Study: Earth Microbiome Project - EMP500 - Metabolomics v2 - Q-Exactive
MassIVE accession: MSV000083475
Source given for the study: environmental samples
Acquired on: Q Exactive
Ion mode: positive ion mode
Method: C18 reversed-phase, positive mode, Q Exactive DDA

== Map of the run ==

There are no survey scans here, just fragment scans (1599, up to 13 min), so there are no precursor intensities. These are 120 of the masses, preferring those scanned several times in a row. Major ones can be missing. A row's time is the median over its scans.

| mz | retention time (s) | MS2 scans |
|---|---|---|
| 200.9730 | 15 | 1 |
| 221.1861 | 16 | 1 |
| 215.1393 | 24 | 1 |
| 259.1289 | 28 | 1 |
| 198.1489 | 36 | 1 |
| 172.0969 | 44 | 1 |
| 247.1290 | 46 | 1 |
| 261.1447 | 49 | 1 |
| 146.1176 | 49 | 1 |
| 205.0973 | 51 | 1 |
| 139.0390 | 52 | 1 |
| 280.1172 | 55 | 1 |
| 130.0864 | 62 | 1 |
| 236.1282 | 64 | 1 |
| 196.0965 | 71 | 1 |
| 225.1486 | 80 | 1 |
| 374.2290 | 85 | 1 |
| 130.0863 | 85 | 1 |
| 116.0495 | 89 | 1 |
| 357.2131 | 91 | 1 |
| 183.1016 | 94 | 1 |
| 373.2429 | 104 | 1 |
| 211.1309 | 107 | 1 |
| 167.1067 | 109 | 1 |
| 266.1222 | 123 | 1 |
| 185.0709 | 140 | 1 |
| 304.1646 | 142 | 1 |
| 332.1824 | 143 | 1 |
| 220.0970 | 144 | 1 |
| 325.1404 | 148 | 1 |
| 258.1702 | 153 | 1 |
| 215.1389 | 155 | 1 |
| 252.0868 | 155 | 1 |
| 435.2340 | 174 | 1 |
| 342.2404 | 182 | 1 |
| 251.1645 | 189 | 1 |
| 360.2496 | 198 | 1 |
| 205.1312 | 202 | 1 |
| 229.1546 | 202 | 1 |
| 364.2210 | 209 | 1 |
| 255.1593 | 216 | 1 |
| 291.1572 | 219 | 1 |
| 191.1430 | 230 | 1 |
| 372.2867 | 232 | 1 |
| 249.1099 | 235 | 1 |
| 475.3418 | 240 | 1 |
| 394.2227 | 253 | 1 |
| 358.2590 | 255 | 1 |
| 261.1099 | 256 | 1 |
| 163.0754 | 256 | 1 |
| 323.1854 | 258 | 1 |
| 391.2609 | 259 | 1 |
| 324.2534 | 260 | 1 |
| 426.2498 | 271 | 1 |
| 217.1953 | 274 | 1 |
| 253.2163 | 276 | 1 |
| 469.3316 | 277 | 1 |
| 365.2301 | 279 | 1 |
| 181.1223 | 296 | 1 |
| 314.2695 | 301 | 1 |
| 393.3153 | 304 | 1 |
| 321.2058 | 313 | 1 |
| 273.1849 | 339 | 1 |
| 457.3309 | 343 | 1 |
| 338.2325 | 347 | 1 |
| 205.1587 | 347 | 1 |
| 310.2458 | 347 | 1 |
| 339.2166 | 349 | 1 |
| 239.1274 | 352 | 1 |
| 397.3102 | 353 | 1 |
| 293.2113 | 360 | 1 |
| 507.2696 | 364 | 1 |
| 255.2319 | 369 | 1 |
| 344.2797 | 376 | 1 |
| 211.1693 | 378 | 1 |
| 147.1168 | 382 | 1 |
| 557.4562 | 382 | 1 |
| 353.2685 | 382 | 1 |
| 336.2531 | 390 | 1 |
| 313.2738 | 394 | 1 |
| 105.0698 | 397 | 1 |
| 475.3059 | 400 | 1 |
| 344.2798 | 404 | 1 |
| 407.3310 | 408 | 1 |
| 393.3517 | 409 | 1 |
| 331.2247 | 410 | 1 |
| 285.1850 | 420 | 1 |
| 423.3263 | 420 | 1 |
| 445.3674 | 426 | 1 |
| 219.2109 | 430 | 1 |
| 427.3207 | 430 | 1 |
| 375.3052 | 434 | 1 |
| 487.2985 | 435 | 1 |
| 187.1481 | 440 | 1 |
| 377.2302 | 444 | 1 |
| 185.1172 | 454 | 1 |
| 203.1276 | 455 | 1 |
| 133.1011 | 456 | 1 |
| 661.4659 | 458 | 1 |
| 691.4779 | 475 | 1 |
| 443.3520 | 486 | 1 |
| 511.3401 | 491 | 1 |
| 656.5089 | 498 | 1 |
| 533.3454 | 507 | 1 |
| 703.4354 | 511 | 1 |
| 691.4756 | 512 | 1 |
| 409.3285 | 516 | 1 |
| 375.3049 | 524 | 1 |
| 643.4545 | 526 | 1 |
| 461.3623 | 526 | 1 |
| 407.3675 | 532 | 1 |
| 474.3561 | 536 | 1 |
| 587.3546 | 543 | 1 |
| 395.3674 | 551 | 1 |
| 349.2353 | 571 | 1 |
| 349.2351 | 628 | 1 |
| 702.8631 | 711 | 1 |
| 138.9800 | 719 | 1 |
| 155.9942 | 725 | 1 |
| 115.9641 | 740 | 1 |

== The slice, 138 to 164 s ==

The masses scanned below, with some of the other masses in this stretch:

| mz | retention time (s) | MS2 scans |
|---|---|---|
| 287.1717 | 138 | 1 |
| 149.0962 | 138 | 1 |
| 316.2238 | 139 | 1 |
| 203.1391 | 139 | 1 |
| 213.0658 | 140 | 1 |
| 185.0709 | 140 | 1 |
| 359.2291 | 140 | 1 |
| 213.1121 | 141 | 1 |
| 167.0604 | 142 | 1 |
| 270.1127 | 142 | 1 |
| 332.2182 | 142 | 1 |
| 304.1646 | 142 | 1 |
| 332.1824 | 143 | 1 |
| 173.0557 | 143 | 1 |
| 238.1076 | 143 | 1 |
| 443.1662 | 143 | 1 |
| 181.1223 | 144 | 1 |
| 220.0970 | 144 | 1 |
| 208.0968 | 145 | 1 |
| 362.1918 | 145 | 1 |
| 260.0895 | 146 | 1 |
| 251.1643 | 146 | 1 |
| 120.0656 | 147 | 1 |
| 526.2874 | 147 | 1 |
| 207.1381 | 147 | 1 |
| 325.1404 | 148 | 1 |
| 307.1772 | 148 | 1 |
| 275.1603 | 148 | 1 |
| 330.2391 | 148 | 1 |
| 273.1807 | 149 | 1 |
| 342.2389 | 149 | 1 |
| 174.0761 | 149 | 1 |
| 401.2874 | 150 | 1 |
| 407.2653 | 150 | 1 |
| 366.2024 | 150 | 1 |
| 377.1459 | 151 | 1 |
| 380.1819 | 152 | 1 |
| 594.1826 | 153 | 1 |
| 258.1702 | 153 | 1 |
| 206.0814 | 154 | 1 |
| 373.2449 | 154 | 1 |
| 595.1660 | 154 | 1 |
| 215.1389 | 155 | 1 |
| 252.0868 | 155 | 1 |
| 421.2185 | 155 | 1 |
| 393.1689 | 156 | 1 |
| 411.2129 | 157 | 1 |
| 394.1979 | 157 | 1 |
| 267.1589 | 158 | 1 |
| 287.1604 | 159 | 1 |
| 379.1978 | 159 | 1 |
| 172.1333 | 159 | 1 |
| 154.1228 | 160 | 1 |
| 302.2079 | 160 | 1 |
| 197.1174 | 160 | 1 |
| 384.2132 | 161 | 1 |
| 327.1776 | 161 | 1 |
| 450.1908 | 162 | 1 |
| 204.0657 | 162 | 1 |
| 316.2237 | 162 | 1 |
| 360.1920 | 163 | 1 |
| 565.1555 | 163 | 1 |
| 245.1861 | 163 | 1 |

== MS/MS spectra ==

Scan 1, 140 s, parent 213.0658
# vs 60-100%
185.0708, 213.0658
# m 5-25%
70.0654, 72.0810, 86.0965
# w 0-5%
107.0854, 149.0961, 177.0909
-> Tentative composition C12H9N2O2+. The call may need more than this one scan.
Peaks:
  213.0658: C12H9N2O2+ precursor
  185.0708: C11H9N2O+ (CO lost)
Chance of each structure for C12H8N2O2 [M+H]+:
  9H-pyrido[3,4-b]indole-3-carboxylic acid, O=C(O)c1cc2c(cn1)[nH]c1ccccc12, p=0.19
  9H-Pyrido[3,4-b]indole-1-carboxylic acid, O=C(O)c1nccc2c1[nH]c1ccccc12, p=0.03
  other, p=0.78

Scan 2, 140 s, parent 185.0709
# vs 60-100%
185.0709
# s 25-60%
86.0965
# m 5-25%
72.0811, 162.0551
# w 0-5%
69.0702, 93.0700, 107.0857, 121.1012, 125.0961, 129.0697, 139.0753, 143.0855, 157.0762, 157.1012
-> The ion is C11H9N2O+. May be an in-source fragment.

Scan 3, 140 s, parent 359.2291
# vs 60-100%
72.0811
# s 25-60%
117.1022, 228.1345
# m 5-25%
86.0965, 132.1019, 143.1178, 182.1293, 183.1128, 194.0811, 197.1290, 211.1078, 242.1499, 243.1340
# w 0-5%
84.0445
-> [M+H]+ of C16H30N4O5; a weak lead is Leu-Gln-Val, CC(C)CC(N)C(=O)NC(CCC(N)=O)C(=O)NC(C(=O)O)C(C)C or something close to it.
Peaks:
  243.1340: C11H19N2O4+
  242.1499: C11H20N3O3+
  228.1345: C10H18N3O3+
  211.1078: C10H15N2O3+
  197.1290: C10H17N2O2+
  194.0811: C10H12NO3+
  183.1128: C9H15N2O2+
  182.1293: C9H16N3O+
  143.1178: C7H15N2O+
  132.1019: C6H14NO2+
  117.1022: C5H13N2O+
  86.0965: C5H12N+
  84.0445: C4H6NO+
  72.0811: C4H10N+
Chance of each structure for C16H30N4O5 [M+H]+:
  Leu-Gln-Val, CC(C)CC(N)C(=O)NC(CCC(N)=O)C(=O)NC(C(=O)O)C(C)C, p=0.05
  Val-Gln-Ile, CCC(C)C(NC(=O)C(CCC(N)=O)NC(=O)C(N)C(C)C)C(=O)O, p=0.05
  Val-Gln-Leu, CC(C)CC(NC(=O)C(CCC(N)=O)NC(=O)C(N)C(C)C)C(=O)O, p=0.04
  other, p=0.86

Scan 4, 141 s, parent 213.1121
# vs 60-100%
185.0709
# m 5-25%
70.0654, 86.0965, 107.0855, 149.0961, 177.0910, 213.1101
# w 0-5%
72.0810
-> The ion is C11H17O4+. A better scan would help confirm this.

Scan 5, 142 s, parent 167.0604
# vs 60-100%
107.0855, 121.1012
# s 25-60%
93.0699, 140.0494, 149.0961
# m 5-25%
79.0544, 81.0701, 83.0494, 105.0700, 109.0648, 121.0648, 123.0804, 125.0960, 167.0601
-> Tentative composition C11H7N2+. May be an in-source fragment. Much of the strong signal is not assigned to this ion.

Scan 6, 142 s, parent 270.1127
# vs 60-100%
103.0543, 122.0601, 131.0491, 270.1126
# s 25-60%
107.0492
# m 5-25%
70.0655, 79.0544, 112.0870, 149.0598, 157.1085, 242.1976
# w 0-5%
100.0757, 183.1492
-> Tentative composition C16H16NO3+. Another ion of the same compound would help confirm this.
Peaks:
  270.1126: C16H16NO3+ precursor
  149.0598: C9H9O2+
  131.0491: C9H7O+
  122.0601: C7H8NO+
  107.0492: C7H7O+
  103.0543: C8H7+
  100.0757: C5H10NO+
  79.0544: C6H7+
  70.0655: C4H8N+

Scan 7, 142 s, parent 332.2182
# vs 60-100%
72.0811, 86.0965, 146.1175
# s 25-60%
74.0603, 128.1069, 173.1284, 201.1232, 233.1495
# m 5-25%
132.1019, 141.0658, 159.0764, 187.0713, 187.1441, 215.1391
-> C15H30N3O5+; most likely C15H29N3O5 as [M+H]+. No structure assigned.
Peaks:
  233.1495: C10H21N2O4+ (C5H9NO lost)
  215.1391: C10H19N2O3+
  201.1232: C9H17N2O3+
  187.1441: C9H19N2O2+
  187.0713: C7H11N2O4+
  173.1284: C8H17N2O2+
  159.0764: C6H11N2O3+
  146.1175: C7H16NO2+
  141.0658: C6H9N2O2+
  132.1019: C6H14NO2+
  128.1069: C7H14NO+
  86.0965: C5H12N+
  74.0603: C3H8NO+
  72.0811: C4H10N+
Chance of each structure for C15H29N3O5 [M+H]+:
  Leu-Thr-Val, CC(C)CC(N)C(=O)NC(C(=O)NC(C(=O)O)C(C)C)C(C)O, p=0.07
  Val-Thr-Leu, CC(C)CC(NC(=O)C(NC(=O)C(N)C(C)C)C(C)O)C(=O)O, p=0.07
  other, p=0.86

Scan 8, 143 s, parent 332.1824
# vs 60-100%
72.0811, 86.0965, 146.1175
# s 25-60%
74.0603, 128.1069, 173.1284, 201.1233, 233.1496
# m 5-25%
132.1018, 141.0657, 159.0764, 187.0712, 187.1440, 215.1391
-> Tentative composition C14H26N3O6+.
Peaks:
  233.1496: C10H21N2O4+ (C4H5NO2 lost)
  215.1391: C10H19N2O3+
  201.1233: C9H17N2O3+
  187.1440: C9H19N2O2+
  187.0712: C7H11N2O4+
  173.1284: C8H17N2O2+
  159.0764: C6H11N2O3+
  146.1175: C7H16NO2+
  141.0657: C6H9N2O2+
  132.1018: C6H14NO2+
  128.1069: C7H14NO+
  86.0965: C5H12N+
  74.0603: C3H8NO+
  72.0811: C4H10N+

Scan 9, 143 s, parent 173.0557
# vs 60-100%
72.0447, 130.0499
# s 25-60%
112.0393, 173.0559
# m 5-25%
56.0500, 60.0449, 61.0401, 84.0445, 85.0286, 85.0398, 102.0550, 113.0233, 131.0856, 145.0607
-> The ion is C6H9N2O4+.
Peaks:
  173.0559: C6H9N2O4+ precursor
  145.0607: C5H9N2O3+ (CO lost)
  130.0499: C5H8NO3+ (HNCO lost)
  113.0233: C5H5O3+ (CH4N2O lost)
  112.0393: C5H6NO2+ (CH3NO2 lost)
  102.0550: C4H8NO2+ (C2HNO2 lost)
  85.0398: C3H5N2O+ (C3H4O3 lost)
  85.0286: C4H5O2+ (C2H4N2O2 lost)
  84.0445: C4H6NO+ (C2H3NO3 lost)
  72.0447: C3H6NO+
  60.0449: C2H6NO+
  56.0500: C3H6N+

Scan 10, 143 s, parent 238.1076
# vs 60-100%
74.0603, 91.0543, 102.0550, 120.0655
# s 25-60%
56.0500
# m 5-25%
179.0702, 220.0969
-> C12H15NO4, [M+H]+, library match (level 2). SMILES CC(O)C(NC(=O)Cc1ccccc1)C(=O)O.
Peaks:
  220.0969: C12H14NO3+ (H2O lost)
  120.0655: C4H10NO3+ (*NC(C(=O)O)C(C)O)
  102.0550: C4H8NO2+
  91.0543: C7H7+ benzyl/tropylium
  74.0603: C3H8NO+
  56.0500: C3H6N+

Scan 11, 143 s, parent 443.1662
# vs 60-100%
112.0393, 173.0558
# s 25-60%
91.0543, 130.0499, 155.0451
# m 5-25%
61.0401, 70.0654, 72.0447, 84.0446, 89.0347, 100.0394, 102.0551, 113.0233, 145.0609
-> Tentative composition C19H27N2O10+.
Peaks:
  173.0558: C6H9N2O4+
  155.0451: C6H7N2O3+
  145.0609: C5H9N2O3+
  130.0499: C5H8NO3+
  113.0233: C5H5O3+
  112.0393: C5H6NO2+
  102.0551: C4H8NO2+
  100.0394: C4H6NO2+
  91.0543: C7H7+
  89.0347: C2H5N2O2+
  84.0446: C4H6NO+
  72.0447: C3H6NO+
  70.0654: C4H8N+

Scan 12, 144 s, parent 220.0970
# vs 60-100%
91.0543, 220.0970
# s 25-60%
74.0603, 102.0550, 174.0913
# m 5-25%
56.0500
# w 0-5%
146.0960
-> Appears at about the same time as scan 10, and the two masses fit one molecule, C12H15NO4, as [M+H]+ there and [M+H-H2O]+ here. Going by this scan only: [M+H-H2O]+ of C12H15NO4, probably phenylacetylthreonine, CC(O)C(NC(=O)Cc1ccccc1)C(=O)O.
Peaks:
  220.0970: C12H14NO3+ precursor
  174.0913: C11H12NO+ (CH2O2 lost)
  146.0960: C10H12N+ (C2H2O3 lost)
  102.0550: C4H8NO2+
  91.0543: C7H7+ benzyl/tropylium
  74.0603: C3H8NO+
  56.0500: C3H6N+
Chance of each structure for C12H15NO4 [M+H-H2O]+:
  phenylacetylthreonine, CC(O)C(NC(=O)Cc1ccccc1)C(=O)O, p=0.83
  other, p=0.17

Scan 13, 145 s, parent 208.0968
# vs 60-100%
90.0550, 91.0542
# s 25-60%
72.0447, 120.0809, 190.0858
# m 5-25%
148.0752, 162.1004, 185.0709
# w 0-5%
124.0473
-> [M+H]+ of C11H13NO3, probably phenylacetyl-beta-alanine, O=C(O)CCNC(=O)Cc1ccccc1.
Peaks:
  190.0858: C11H12NO2+ (H2O lost)
  148.0752: C9H10NO+ (*CNC(=O)Cc1ccccc1)
  120.0809: C8H10N+ (C3H4O3 lost)
  91.0542: C7H7+ benzyl/tropylium
  90.0550: C3H8NO2+
  72.0447: C3H6NO+
Chance of each structure for C11H13NO3 [M+H]+:
  phenylacetyl-beta-alanine, O=C(O)CCNC(=O)Cc1ccccc1, p=0.71
  other, p=0.29

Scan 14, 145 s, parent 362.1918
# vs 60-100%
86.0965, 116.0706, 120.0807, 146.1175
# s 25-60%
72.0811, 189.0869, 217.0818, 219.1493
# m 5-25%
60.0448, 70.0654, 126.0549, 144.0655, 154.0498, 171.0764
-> C15H28N3O7+; most likely C15H27N3O7 as [M+H]+. No structure assigned.
Peaks:
  219.1493: C13H19N2O+
  217.0818: C8H13N2O5+
  189.0869: C7H13N2O4+
  171.0764: C7H11N2O3+
  154.0498: C7H8NO3+
  146.1175: C7H16NO2+
  144.0655: C6H10NO3+
  126.0549: C6H8NO2+
  120.0807: C8H10N+
  116.0706: C5H10NO2+
  86.0965: C5H12N+
  72.0811: C4H10N+
  70.0654: C4H8N+
  60.0448: C2H6NO+

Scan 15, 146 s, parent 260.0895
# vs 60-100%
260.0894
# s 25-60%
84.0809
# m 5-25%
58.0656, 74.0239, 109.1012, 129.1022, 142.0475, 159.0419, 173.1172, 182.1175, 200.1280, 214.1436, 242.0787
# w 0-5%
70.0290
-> Comes out with scan 10, and the two masses fit one molecule, C12H15NO4, as [M+H]+ there and [M+Na]+ here. That would make the ion C12H15NNaO4+.
Peaks:
  260.0894: C12H15NNaO4+ precursor
  242.0787: C12H13NNaO3+ (H2O lost)
  159.0419: C8H8NaO2+
  142.0475: C4H9NNaO3+
  109.1012: C8H13+
  84.0809: C5H10N+
  74.0239: C2H4NO2+
  70.0290: C3H4NO+
  58.0656: C3H8N+
Chance of each structure for C12H15NO4 [M+Na]+:
  Cotarnine, COc1c2c(cc3c1C(O)N(C)CC3)OCO2, p=0.10
  other, p=0.90

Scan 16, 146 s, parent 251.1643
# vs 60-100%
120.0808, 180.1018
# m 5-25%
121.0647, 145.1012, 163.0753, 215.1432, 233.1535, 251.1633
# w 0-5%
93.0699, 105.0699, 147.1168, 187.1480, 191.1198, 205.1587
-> Losses from the precursor: H2O to 233.1535. Small ions: 121.0647 C8H9O+.

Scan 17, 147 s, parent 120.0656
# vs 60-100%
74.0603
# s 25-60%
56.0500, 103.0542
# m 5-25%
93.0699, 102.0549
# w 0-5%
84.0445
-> The ion is C4H10NO3+. May be an in-source fragment.
Peaks:
  102.0549: C4H8NO2+ (H2O lost)
  84.0445: C4H6NO+ (2 H2O lost)
  74.0603: C3H8NO+ (CH2O2 lost)
  56.0500: C3H6N+ (CH2O2 + H2O lost)

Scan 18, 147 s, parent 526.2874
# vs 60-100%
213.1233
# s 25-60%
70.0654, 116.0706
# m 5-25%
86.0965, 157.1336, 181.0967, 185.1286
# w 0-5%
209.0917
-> The ion is C24H40N5O8+.
Peaks:
  213.1233: C10H17N2O3+
  209.0917: C10H13N2O3+
  185.1286: C9H17N2O2+
  181.0967: C9H13N2O2+
  157.1336: C8H17N2O+
  116.0706: C5H10NO2+
  86.0965: C5H12N+
  70.0654: C4H8N+

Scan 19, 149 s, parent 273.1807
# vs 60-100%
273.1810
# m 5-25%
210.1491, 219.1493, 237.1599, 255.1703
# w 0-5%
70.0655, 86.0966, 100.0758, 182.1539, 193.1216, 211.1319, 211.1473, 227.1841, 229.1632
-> C13H25N2O4+; most likely C13H24N2O4 as [M+H]+. No structure assigned.
Peaks:
  273.1810: C13H25N2O4+ precursor
  255.1703: C13H23N2O3+ (H2O lost)
  237.1599: C13H21N2O2+ (2 H2O lost)
  219.1493: C13H19N2O+ (3 H2O lost)
  210.1491: C12H20NO2+ (CH5NO2 lost)
  193.1216: C12H17O2+
  182.1539: C11H20NO+ (C2H5NO3 lost)
  100.0758: C5H10NO+
  86.0966: C5H12N+
  70.0655: C4H8N+

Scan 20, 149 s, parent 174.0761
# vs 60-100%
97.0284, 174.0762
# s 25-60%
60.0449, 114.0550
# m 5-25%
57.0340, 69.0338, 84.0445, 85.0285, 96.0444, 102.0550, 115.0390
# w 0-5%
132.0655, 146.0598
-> The ion is C7H12NO4+. Likely class: Organooxygen compounds.
Peaks:
  174.0762: C7H12NO4+ precursor
  132.0655: C5H10NO3+ (C2H2O lost)
  115.0390: C5H7O3+ (C2H5NO lost)
  114.0550: C5H8NO2+ (C2H4O2 lost)
  102.0550: C4H8NO2+ (C3H4O2 lost)
  97.0284: C5H5O2+ (C2H7NO2 lost)
  96.0444: C5H6NO+ (C2H6O3 lost)
  85.0285: C4H5O2+ (C3H7NO2 lost)
  84.0445: C4H6NO+ (C3H6O3 lost)
  69.0338: C4H5O+
  60.0449: C2H6NO+
  57.0340: C3H5O+

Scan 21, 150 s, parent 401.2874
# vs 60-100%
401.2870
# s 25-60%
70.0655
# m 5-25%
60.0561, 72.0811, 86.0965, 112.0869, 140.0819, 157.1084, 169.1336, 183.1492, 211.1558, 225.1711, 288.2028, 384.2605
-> C18H37N6O4+; most likely C18H36N6O4 as [M+H]+. No structure assigned. Likely class: Polypeptides.
Peaks:
  401.2870: C18H37N6O4+ precursor
  384.2605: C18H34N5O4+ (NH3 lost)
  288.2028: C12H26N5O3+
  225.1711: C11H21N4O+
  211.1558: C10H19N4O+
  183.1492: C10H19N2O+
  169.1336: C9H17N2O+
  157.1084: C6H13N4O+
  140.0819: C6H10N3O+
  112.0869: C5H10N3+
  86.0965: C5H12N+
  72.0811: C4H10N+
  70.0655: C4H8N+

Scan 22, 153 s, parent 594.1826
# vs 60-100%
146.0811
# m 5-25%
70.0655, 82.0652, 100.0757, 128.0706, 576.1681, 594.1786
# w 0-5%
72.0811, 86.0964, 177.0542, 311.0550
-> Small ions: 146.0811 C6H12NO3+, 128.0706 C6H10NO2+, 100.0757 C5H10NO+, 82.0652 C5H8N+, 70.0655 C4H8N+.

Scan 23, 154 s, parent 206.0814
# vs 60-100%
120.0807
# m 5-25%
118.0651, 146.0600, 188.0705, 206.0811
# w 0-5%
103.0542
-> The ion is C11H12NO3+. May be an in-source fragment.
Peaks:
  206.0811: C11H12NO3+ precursor
  188.0705: C11H10NO2+ (H2O lost)
  146.0600: C9H8NO+ (C2H4O2 lost)
  120.0807: C8H10N+ (C3H2O3 lost)
  118.0651: C8H8N+ (C3H4O3 lost)
  103.0542: C8H7+

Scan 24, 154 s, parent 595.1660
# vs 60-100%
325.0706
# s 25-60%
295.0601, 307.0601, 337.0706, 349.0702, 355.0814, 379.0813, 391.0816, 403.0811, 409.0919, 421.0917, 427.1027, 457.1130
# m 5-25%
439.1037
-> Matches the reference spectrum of Vicenin 2. Formula C27H30O15, ion [M+H]+, structure c1(O)c(C2OC(CO)C(O)C(O)C2O)c(O)c2c(=O)cc(-c3ccc(O)cc3)oc2c1C1OC(CO)C(O)C(O)C1O. Could also be 5,7-dihydroxy-3-(4-hydroxyphenyl)-6,8-bis[3,4,5-trihydroxy-6-(hydroxymethyl)oxan-2-yl]chromen-4-one (O=c1c(-c2ccc(O)cc2)coc2c(C3OC(CO)C(O)C(O)C3O)c(O)c(C3OC(CO)C(O)C(O)C3O)c(O)c12).
Peaks:
  457.1130: C23H21O10+
  427.1027: C22H19O9+
  355.0814: C19H15O7+
  337.0706: C19H13O6+
  325.0706: C18H13O6+
  307.0601: C18H11O5+
  295.0601: C17H11O5+

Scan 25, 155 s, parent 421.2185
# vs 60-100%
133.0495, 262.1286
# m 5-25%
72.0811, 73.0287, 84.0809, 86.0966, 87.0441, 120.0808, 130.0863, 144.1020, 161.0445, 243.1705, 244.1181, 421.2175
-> Small ions: 161.0445 C6H9O5+, 144.1020 C7H14NO2+, 133.0495 C5H9O4+, 130.0863 C6H12NO2+, 120.0808 C8H10N+, 87.0441 C4H7O2+, 86.0966 C5H12N+, 84.0809 C5H10N+, 73.0287 C3H5O2+, 72.0811 C4H10N+.

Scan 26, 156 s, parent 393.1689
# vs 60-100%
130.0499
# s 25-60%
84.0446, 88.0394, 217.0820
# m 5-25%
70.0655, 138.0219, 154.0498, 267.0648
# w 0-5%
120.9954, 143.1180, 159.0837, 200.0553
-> C16H29N2O7S+; most likely C16H28N2O7S as [M+H]+. No structure assigned.
Peaks:
  267.0648: C8H15N2O6S+
  217.0820: C8H13N2O5+
  200.0553: C8H10NO5+
  159.0837: C8H15OS+
  154.0498: C7H8NO3+
  143.1180: C7H15N2O+
  138.0219: C3H8NO3S+
  130.0499: C5H8NO3+
  120.9954: C3H5O3S+
  88.0394: C3H6NO2+
  84.0446: C4H6NO+
  70.0655: C4H8N+

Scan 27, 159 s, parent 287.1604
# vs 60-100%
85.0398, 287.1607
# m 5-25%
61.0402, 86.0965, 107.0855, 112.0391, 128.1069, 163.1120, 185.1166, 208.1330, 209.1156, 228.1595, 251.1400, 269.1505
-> Tentative composition C13H23N2O5+.
Peaks:
  287.1607: C13H23N2O5+ precursor
  269.1505: C13H21N2O4+ (H2O lost)
  251.1400: C13H19N2O3+ (2 H2O lost)
  228.1595: C12H22NO3+ (CHNO2 lost)
  208.1330: C12H18NO2+ (CH5NO3 lost)
  185.1166: C10H17O3+
  163.1120: C11H15O+
  128.1069: C7H14NO+
  112.0391: C5H6NO2+
  107.0855: C8H11+
  86.0965: C5H12N+
  85.0398: C3H5N2O+

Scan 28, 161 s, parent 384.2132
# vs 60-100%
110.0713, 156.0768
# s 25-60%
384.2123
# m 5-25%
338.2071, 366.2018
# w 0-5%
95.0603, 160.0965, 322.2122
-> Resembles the [M+H]+ spectrum of 3-hydroxydecanoyl histidine (CCCCCCCC(O)CC(=O)NC(Cc1c[nH]cn1)C(=O)O, m/z 326.2074); the precursor differs by +C2H2O2. Ion C18H30N3O6+, neutral C18H29N3O6. The formula is firmer than the structure.
Peaks:
  384.2123: C18H30N3O6+ precursor
  366.2018: C18H28N3O5+ (H2O lost)
  338.2071: C17H28N3O4+ (CH2O2 lost)
  156.0768: C6H10N3O2+
  110.0713: C5H8N3+
  95.0603: C5H7N2+

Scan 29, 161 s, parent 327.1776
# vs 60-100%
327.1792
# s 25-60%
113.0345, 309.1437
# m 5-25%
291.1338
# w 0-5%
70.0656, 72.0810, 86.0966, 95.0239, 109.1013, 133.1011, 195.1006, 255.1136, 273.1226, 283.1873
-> Losses from the precursor: CO2 to 283.1873. Small ions: 113.0345 C4H5N2O2+, 109.1013 C8H13+, 95.0239 C4H3N2O+, 86.0966 C5H12N+, 72.0810 C4H10N+, 70.0656 C4H8N+.

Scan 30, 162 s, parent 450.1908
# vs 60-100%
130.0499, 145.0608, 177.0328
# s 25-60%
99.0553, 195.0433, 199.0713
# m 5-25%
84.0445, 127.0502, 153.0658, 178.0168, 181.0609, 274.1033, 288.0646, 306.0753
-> C18H32N3O8S+; most likely C18H31N3O8S as [M+H]+. No structure assigned.
Peaks:
  306.0753: C10H16N3O6S+
  288.0646: C10H14N3O5S+
  274.1033: C10H16N3O6+
  199.0713: C8H11N2O4+
  181.0609: C8H9N2O3+
  178.0168: C5H8NO4S+
  153.0658: C7H9N2O2+
  145.0608: C5H9N2O3+
  130.0499: C5H8NO3+
  127.0502: C5H7N2O2+
  99.0553: C4H7N2O+
  84.0445: C4H6NO+

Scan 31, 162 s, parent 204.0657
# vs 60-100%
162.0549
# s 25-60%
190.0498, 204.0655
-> C11H10NO3+; most likely C11H9NO3 as [M+H]+. No structure assigned. Likely class: Quinolines and derivatives.
Peaks:
  204.0655: C11H10NO3+ precursor
  190.0498: C10H8NO3+ (CH2 lost)
  162.0549: C9H8NO2+ (C2H2O lost)
Chance of each structure for C11H9NO3 [M+H]+:
  methyl 4-oxo-1H-quinoline-2-carboxylate, COC(=O)c1cc(=O)c2ccccc2[nH]1, p=0.25
  other, p=0.75

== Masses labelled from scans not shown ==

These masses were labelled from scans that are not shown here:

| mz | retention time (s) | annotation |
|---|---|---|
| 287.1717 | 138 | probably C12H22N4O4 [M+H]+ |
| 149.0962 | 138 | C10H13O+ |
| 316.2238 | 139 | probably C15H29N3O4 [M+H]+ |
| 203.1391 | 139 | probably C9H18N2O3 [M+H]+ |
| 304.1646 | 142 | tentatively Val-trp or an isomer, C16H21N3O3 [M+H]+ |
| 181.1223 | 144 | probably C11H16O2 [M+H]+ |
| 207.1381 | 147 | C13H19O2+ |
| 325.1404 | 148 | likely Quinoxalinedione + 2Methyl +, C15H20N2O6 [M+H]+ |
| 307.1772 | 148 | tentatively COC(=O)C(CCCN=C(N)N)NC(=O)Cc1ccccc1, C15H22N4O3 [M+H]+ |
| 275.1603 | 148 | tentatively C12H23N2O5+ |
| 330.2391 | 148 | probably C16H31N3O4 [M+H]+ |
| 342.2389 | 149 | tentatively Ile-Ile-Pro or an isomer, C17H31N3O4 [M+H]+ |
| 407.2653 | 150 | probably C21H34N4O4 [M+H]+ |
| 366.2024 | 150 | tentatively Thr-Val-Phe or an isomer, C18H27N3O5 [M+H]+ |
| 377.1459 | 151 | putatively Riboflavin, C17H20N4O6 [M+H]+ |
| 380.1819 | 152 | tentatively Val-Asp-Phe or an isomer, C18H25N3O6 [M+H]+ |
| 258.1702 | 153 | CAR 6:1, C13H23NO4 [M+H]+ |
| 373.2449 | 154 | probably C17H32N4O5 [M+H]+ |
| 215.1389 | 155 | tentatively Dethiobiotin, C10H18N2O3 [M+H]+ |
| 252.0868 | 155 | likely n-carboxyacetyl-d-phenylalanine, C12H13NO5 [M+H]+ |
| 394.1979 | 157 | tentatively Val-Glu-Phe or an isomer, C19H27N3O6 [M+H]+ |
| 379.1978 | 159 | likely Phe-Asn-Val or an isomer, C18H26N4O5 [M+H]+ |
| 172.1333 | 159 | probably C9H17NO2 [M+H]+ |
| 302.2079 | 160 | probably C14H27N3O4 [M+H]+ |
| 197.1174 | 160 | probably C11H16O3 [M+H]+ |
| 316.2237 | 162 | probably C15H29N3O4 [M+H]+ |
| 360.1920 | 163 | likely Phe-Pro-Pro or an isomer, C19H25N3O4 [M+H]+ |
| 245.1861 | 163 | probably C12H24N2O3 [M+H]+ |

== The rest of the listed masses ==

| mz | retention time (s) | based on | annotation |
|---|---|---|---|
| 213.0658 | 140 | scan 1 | tentatively C12H9N2O2+ |
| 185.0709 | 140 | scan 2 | probably C11H9N2O+ |
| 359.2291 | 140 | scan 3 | tentatively Leu-Gln-Val or an isomer, C16H30N4O5 [M+H]+ |
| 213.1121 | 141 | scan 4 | probably C11H17O4+ |
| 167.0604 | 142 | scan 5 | tentatively C11H7N2+ (the spectrum may be mixed) |
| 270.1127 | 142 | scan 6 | tentatively C16H16NO3+ |
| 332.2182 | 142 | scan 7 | probably C15H29N3O5 [M+H]+ |
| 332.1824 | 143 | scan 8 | tentatively C14H26N3O6+ |
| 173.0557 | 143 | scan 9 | C6H9N2O4+ |
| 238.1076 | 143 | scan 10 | putatively CC(O)C(NC(=O)Cc1ccccc1)C(=O)O, C12H15NO4 [M+H]+ |
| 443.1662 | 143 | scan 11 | tentatively C19H27N2O10+ |
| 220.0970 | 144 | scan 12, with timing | likely phenylacetylthreonine, C12H15NO4 [M+H-H2O]+, though it may just be [M+H-H2O]+ of the molecule that gives 238.1076 (putatively CC(O)C(NC(=O)Cc1ccccc1)C(=O)O) |
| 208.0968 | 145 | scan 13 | likely phenylacetyl-beta-alanine, C11H13NO3 [M+H]+ |
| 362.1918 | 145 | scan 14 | probably C15H27N3O7 [M+H]+ |
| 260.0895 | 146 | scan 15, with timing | probably [M+Na]+ of the molecule that gives 238.1076 (putatively CC(O)C(NC(=O)Cc1ccccc1)C(=O)O) |
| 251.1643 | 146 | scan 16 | unknown |
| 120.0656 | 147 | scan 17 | C4H10NO3+ |
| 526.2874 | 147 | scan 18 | C24H40N5O8+ |
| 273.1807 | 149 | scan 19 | probably C13H24N2O4 [M+H]+ |
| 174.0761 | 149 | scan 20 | C7H12NO4+ |
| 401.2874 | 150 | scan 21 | probably C18H36N6O4 [M+H]+ |
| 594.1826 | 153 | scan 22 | unknown |
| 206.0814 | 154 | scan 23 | C11H12NO3+ |
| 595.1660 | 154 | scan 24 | putatively Vicenin 2 or an isomer, C27H30O15 [M+H]+ |
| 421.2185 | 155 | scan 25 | unknown |
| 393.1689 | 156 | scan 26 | probably C16H28N2O7S [M+H]+ |
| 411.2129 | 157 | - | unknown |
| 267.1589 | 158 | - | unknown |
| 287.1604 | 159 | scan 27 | tentatively C13H23N2O5+ |
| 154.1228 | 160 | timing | probably [M+H-H2O]+ of the molecule that gives 172.1333 (C9H17NO2) |
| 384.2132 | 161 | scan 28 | probably C18H29N3O6 [M+H]+ |
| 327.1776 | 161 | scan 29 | unknown |
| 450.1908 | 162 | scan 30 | probably C18H31N3O8S [M+H]+ |
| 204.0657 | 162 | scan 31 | probably C11H9NO3 [M+H]+ |
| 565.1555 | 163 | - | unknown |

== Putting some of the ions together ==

- At 143 s, 2 masses probably come from one molecule, putatively CC(O)C(NC(=O)Cc1ccccc1)C(=O)O (C12H15NO4): 238.1076 [M+H]+ and 260.0895 [M+Na]+.
- At 159 s, 2 masses probably come from one molecule, C9H17NO2: 172.1333 [M+H]+ and 154.1228 [M+H-H2O]+.